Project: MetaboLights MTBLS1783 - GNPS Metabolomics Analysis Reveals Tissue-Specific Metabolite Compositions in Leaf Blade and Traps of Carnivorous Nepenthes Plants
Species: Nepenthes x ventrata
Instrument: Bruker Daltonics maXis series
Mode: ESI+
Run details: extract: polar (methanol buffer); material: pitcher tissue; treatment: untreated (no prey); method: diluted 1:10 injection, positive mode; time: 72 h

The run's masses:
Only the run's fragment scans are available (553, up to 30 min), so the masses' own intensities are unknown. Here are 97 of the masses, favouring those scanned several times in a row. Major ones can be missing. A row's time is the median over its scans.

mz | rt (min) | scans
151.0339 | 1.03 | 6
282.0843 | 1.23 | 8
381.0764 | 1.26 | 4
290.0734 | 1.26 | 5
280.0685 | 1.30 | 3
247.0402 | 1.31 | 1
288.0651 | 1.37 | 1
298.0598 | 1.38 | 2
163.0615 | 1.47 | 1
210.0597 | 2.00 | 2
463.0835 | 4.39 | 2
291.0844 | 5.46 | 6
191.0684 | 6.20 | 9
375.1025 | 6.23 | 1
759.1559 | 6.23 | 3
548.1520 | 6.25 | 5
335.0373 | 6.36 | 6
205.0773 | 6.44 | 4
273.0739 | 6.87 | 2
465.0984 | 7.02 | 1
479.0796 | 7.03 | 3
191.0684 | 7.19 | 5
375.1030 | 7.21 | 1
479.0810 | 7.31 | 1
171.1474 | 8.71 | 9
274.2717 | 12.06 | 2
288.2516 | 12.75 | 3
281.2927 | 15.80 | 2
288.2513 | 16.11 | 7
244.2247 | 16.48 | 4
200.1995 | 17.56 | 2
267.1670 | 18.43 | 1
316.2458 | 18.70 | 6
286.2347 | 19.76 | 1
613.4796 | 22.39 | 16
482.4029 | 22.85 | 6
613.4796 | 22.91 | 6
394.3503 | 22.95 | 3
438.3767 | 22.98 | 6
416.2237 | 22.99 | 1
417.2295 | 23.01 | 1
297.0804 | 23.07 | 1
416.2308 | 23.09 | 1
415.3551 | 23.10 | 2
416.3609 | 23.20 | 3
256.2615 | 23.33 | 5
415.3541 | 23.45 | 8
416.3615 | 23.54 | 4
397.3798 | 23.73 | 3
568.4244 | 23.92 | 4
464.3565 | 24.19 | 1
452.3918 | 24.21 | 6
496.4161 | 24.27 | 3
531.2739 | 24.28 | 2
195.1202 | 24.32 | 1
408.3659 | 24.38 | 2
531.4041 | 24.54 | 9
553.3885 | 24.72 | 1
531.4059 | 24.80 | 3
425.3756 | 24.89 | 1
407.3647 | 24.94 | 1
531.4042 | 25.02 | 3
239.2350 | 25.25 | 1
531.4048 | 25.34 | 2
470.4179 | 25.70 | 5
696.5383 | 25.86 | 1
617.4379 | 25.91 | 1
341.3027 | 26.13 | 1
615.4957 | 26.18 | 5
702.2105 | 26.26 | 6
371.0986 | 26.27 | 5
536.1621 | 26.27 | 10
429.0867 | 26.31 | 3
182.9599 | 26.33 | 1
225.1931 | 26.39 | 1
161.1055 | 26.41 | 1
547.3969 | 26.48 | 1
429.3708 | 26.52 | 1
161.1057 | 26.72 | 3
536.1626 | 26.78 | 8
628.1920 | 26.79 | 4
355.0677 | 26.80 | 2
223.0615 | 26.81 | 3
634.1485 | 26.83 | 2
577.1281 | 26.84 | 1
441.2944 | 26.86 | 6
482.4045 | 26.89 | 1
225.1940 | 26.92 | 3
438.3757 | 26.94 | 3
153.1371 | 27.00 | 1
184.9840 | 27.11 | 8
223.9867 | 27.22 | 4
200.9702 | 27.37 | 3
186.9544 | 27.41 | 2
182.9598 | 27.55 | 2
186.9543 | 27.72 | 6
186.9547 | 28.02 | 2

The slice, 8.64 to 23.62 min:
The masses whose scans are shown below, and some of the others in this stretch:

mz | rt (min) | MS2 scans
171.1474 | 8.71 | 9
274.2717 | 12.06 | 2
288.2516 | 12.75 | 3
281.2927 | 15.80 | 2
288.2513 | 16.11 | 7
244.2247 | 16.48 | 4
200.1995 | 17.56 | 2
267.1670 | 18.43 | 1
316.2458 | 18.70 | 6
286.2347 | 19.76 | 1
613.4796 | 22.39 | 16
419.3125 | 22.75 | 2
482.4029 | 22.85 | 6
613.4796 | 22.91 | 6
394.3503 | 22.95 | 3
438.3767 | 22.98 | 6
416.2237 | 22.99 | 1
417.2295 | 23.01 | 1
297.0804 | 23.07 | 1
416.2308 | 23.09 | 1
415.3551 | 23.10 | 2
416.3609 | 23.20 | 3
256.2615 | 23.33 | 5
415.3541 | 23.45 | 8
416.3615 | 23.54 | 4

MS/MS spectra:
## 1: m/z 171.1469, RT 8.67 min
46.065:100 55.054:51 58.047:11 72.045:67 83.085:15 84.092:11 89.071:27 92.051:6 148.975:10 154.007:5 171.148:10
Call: Likely formula C9H18N2O ([M+H]+, ion C9H19N2O+). Likely class: Organic carbonic acids and derivatives.
Peak formulas, by exact mass: 171.148 precursor | 89.071 C3H9N2O+ (loss of C6H10) | 83.085 C6H11+ (loss of C3H8N2O) | 72.045 C3H6NO+ (loss of C6H13N) | 55.054 C4H7+ | 46.065 C2H8N+
Chance of each structure for C9H18N2O [M+H]+: 3-Cyclohexyl-1,1-dimethylurea, CN(C)C(=O)NC1CCCCC1: 0.38 | none of these: 0.62

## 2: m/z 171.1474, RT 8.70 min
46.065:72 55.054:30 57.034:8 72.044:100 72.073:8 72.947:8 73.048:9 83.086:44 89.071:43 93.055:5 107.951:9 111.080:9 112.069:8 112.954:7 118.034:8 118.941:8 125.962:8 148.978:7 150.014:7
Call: Likely formula C9H18N2O ([M+H]+, ion C9H19N2O+). Likely class: Organic carbonic acids and derivatives.
Peak formulas, by exact mass: 111.080 C7H11O+ (loss of C2H8N2) | 89.071 C3H9N2O+ (loss of C6H10) | 83.086 C6H11+ (loss of C3H8N2O) | 72.044 C3H6NO+ (loss of C6H13N) | 57.034 C3H5O+ | 55.054 C4H7+ | 46.065 C2H8N+
Chance of each structure for C9H18N2O [M+H]+: 3-Cyclohexyl-1,1-dimethylurea, CN(C)C(=O)NC1CCCCC1: 0.37 | none of these: 0.63

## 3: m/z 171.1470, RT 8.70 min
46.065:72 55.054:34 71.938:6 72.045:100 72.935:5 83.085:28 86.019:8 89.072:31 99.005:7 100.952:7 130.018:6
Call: Likely formula C9H18N2O ([M+H]+, ion C9H19N2O+).
Peak formulas, by exact mass: 83.085 C6H11+ (loss of C3H8N2O) | 72.045 C3H6NO+ (loss of C6H13N) | 55.054 C4H7+ | 46.065 C2H8N+
Chance of each structure for C9H18N2O [M+H]+: 3-Cyclohexyl-1,1-dimethylurea, CN(C)C(=O)NC1CCCCC1: 0.38 | none of these: 0.62

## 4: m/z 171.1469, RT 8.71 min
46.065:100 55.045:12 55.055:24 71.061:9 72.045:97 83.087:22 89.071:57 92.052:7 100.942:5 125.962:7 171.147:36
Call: Likely formula C9H18N2O ([M+H]+, ion C9H19N2O+). Likely class: Organic carbonic acids and derivatives.
Peak formulas, by exact mass: 171.147 precursor | 89.071 C3H9N2O+ (loss of C6H10) | 72.045 C3H6NO+ (loss of C6H13N) | 71.061 C3H7N2+ | 55.055 C4H7+ | 46.065 C2H8N+
Chance of each structure for C9H18N2O [M+H]+: 3-Cyclohexyl-1,1-dimethylurea, CN(C)C(=O)NC1CCCCC1: 0.38 | none of these: 0.62

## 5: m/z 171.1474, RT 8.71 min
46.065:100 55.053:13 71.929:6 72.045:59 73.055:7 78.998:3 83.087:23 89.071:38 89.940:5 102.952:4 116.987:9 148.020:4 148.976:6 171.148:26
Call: Likely formula C9H18N2O ([M+H]+, ion C9H19N2O+). Likely class: Organic carbonic acids and derivatives.
Peak formulas, by exact mass: 171.148 precursor | 89.071 C3H9N2O+ (loss of C6H10) | 72.045 C3H6NO+ (loss of C6H13N) | 55.053 C4H7+ | 46.065 C2H8N+
Chance of each structure for C9H18N2O [M+H]+: 3-Cyclohexyl-1,1-dimethylurea, CN(C)C(=O)NC1CCCCC1: 0.38 | none of these: 0.62

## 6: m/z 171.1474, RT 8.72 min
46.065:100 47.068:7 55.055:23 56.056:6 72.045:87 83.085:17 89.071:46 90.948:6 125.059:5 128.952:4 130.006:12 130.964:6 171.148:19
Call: C9H18N2O, seen as [M+H]+; assigned to 3-Cyclohexyl-1,1-dimethylurea, CN(C)C(=O)NC1CCCCC1.
Peak formulas, by exact mass: 171.148 precursor | 89.071 C3H9N2O+ (loss of C6H10) | 83.085 C6H11+ (loss of C3H8N2O) | 72.045 C3H6NO+ (loss of C6H13N) | 55.055 C4H7+ | 46.065 C2H8N+
Chance of each structure for C9H18N2O [M+H]+: 3-Cyclohexyl-1,1-dimethylurea, CN(C)C(=O)NC1CCCCC1: 0.91 | none of these: 0.09

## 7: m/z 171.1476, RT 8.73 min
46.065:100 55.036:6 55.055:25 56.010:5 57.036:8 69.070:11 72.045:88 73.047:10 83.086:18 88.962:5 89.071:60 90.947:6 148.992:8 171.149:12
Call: Likely formula C9H18N2O ([M+H]+, ion C9H19N2O+).
Peak formulas, by exact mass: 171.149 precursor | 89.071 C3H9N2O+ (loss of C6H10) | 83.086 C6H11+ (loss of C3H8N2O) | 72.045 C3H6NO+ (loss of C6H13N) | 69.070 C5H9+ | 55.055 C4H7+ | 46.065 C2H8N+
Chance of each structure for C9H18N2O [M+H]+: 3-Cyclohexyl-1,1-dimethylurea, CN(C)C(=O)NC1CCCCC1: 0.38 | none of these: 0.62

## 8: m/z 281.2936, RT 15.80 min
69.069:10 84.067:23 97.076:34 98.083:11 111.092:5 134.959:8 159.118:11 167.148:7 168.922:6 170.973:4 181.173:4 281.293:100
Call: Likely formula C18H36N2 ([M+H]+, ion C18H37N2+).
Peak formulas, by exact mass: 281.293 precursor | 111.092 C6H11N2+ | 97.076 C5H9N2+ | 69.069 C5H9+
Chance of each structure for C18H36N2 [M+H]+: 2-pentadecyl-4,5-dihydro-1H-imidazole, CCCCCCCCCCCCCCCC1=NCCN1: 0.48 | none of these: 0.52

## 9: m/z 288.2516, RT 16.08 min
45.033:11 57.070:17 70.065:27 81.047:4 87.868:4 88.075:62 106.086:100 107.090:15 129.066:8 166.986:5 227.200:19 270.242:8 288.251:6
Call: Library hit: Lauryl diethanolamide; C16H33NO3; [M+H]+; CCCCCCCCCCCC(=O)N(CCO)CCO. Branching and double-bond position are not determined by this spectrum.
Peak formulas, by exact mass: 288.251 precursor | 270.242 C16H32NO2+ (loss of H2O) | 227.200 C14H27O2+ (loss of C2H7NO) | 106.086 C4H12NO2+ | 88.075 C4H10NO+ | 70.065 C4H8N+ | 57.070 C4H9+

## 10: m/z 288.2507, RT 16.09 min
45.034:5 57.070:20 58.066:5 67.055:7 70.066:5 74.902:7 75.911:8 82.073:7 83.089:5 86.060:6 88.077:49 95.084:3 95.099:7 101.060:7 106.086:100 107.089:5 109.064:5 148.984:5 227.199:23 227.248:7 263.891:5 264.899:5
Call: C16H33NO3, [M+H]+: Lauryl diethanolamide or an isomer (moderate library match). CCCCCCCCCCCC(=O)N(CCO)CCO Chain isomers are possible.
Peak formulas, by exact mass: 227.199 C14H27O2+ (loss of C2H7NO) | 106.086 C4H12NO2+ | 95.084 C7H11+ | 88.077 C4H10NO+ | 70.066 C4H8N+ | 67.055 C5H7+ | 57.070 C4H9+

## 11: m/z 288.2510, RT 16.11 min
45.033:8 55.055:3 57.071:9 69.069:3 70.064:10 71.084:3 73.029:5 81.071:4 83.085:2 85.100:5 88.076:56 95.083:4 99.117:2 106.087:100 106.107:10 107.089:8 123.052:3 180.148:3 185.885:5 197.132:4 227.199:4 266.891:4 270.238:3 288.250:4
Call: Lauryl diethanolamide, C16H33NO3, [M+H]+, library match (level 2). SMILES CCCCCCCCCCCC(=O)N(CCO)CCO Chain, branch and double-bond positions are not determined.
Peak formulas, by exact mass: 288.250 precursor | 227.199 C14H27O2+ (loss of C2H7NO) | 106.087 C4H12NO2+ | 88.076 C4H10NO+ | 83.085 C6H11+ | 71.084 C5H11+ | 70.064 C4H8N+

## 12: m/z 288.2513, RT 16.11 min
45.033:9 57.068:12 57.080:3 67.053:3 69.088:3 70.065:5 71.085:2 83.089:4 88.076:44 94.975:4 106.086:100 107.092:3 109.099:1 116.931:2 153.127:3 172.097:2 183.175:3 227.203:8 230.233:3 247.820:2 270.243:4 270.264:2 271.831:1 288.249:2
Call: Neutral formula C16H33NO3 ([M+H]+); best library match Lauryl diethanolamide, SMILES CCCCCCCCCCCC(=O)N(CCO)CCO. Chain, branch and double-bond positions are not determined.
Peak formulas, by exact mass: 270.243 C16H32NO2+ (loss of H2O) | 106.086 C4H12NO2+ | 88.076 C4H10NO+ | 71.085 C5H11+ | 70.065 C4H8N+ | 67.053 C5H7+

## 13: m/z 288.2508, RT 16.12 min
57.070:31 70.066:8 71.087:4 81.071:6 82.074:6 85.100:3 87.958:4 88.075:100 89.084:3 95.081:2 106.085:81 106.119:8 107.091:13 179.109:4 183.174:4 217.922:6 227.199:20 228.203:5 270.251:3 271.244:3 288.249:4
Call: [M+H]+, C16H33NO3, CCCCCCCCCCCC(=O)N(CCO)CCO, Lauryl diethanolamide [level 2] Branching and double-bond position are not determined by this spectrum.
Peak formulas, by exact mass: 227.199 C14H27O2+ (loss of C2H7NO) | 106.085 C4H12NO2+ | 88.075 C4H10NO+ | 85.100 C6H13+ | 71.087 C5H11+ | 70.066 C4H8N+ | 57.070 C4H9+

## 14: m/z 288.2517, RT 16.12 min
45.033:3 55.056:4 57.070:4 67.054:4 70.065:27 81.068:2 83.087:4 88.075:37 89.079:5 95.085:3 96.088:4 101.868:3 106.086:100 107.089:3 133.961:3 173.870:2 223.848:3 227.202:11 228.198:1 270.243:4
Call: Putatively Lauryl diethanolamide (C16H33NO3, [M+H]+): CCCCCCCCCCCC(=O)N(CCO)CCO The spectrum does not place double bonds or branches.
Peak formulas, by exact mass: 270.243 C16H32NO2+ (loss of H2O) | 227.202 C14H27O2+ (loss of C2H7NO) | 106.086 C4H12NO2+ | 95.085 C7H11+ | 88.075 C4H10NO+ | 83.087 C6H11+ | 70.065 C4H8N+ | 67.054 C5H7+ | 57.070 C4H9+

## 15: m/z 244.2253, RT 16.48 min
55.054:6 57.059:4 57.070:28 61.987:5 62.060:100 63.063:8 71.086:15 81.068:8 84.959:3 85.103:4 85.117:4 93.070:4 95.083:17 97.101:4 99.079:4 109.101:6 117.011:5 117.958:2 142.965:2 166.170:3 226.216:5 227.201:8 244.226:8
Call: [M+H]+ of NAE 12:0, C14H29NO2 (rule-based lipid annotation).
Peak formulas, by exact mass: 244.226 precursor | 227.201 C14H27O2+ (loss of NH3) | 226.216 C14H28NO+ (loss of H2O) | 109.101 C8H13+ | 93.070 C7H9+ | 71.086 C5H11+ | 62.060 C2H8NO+ | 57.070 C4H9+ | 55.054 C4H7+

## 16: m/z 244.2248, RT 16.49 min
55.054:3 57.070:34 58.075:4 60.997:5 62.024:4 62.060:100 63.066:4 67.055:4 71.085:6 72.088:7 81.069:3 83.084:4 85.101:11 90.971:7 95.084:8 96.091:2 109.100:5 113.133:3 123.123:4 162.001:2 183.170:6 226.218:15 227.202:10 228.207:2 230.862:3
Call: Lipid: NAE 12:0 (C14H29NO2, [M+H]+).
Peak formulas, by exact mass: 109.100 C8H13+ | 95.084 C7H11+ | 85.101 C6H13+ | 71.085 C5H11+ | 62.060 C2H8NO+ | 57.070 C4H9+

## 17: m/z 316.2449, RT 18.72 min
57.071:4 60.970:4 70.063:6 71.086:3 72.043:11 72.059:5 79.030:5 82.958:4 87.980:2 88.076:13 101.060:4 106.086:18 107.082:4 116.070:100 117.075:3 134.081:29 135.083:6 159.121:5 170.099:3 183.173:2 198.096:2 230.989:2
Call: Composition C17H34NO4+; not identified further.
Peak formulas, by exact mass: 134.081 C5H12NO3+ | 116.070 C5H10NO2+ | 106.086 C4H12NO2+ | 88.076 C4H10NO+ | 72.043 C3H6NO+

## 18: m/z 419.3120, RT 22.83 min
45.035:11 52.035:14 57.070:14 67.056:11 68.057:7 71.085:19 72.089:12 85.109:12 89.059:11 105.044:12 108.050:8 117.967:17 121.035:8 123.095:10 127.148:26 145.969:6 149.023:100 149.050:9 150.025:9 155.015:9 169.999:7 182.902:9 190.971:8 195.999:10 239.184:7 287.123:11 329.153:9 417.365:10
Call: Composition C26H43O4+; not identified further.
Peak formulas, by exact mass: 149.023 C8H5O3+ | 127.148 C9H19+ | 71.085 C5H11+ | 57.070 C4H9+
Chance of each structure for C26H42O4 [M+H]+: Diisononyl phthalate, CC(C)CCCCCCOC(=O)c1ccccc1C(=O)OCCCCCCC(C)C: 0.10 | Octyl decyl phthalate, CCCCCCCCCCOC(=O)c1ccccc1C(=O)OCCCCCCCC: 0.04 | none of these: 0.86

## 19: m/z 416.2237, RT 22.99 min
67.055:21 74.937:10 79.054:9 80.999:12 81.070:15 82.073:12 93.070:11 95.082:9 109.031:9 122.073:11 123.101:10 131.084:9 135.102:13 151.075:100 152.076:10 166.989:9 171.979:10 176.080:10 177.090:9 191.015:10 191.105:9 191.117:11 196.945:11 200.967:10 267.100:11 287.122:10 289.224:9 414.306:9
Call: Small ions: 93.070 C7H9+, 81.070 C6H9+, 79.054 C6H7+, 67.055 C5H7+. No confident formula. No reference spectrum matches.

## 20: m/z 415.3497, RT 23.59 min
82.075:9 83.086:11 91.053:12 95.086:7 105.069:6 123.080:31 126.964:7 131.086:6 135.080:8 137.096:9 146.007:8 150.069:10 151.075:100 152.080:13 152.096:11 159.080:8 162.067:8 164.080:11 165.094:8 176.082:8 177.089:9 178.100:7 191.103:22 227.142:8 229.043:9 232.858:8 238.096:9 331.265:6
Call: Small ions: 131.086 C10H11+, 105.069 C8H9+, 95.086 C7H11+, 83.086 C6H11+. Candidate ion formulas, none certain: C23H47N2O4+, score 0.12. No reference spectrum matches.

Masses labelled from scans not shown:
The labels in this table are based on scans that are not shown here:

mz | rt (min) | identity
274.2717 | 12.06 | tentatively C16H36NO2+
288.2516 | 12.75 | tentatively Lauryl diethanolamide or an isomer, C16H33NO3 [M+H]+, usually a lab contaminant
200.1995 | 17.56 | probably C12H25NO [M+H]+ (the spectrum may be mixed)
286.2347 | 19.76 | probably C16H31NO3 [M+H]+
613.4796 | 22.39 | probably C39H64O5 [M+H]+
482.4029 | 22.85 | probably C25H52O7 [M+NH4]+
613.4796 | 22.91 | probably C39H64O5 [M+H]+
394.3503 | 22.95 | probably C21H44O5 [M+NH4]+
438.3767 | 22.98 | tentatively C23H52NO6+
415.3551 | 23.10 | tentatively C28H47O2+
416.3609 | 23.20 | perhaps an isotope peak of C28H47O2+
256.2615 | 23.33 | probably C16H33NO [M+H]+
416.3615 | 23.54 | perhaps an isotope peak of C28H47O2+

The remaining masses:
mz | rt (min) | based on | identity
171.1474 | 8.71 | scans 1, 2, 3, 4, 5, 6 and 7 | 3-Cyclohexyl-1,1-dimethylurea, C9H18N2O [M+H]+
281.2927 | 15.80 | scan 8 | probably C18H36N2 [M+H]+
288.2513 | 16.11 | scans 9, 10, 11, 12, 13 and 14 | putatively Lauryl diethanolamide or an isomer, C16H33NO3 [M+H]+, usually a lab contaminant
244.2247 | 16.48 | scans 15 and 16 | NAE 12:0, C14H29NO2 [M+H]+
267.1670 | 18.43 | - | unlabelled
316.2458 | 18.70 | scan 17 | C17H34NO4+
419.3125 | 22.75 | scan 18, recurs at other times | C26H43O4+ (perhaps background, or a peak's tail)
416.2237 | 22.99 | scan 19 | unlabelled
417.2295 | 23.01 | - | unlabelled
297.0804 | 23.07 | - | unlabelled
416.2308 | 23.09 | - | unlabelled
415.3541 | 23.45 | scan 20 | unlabelled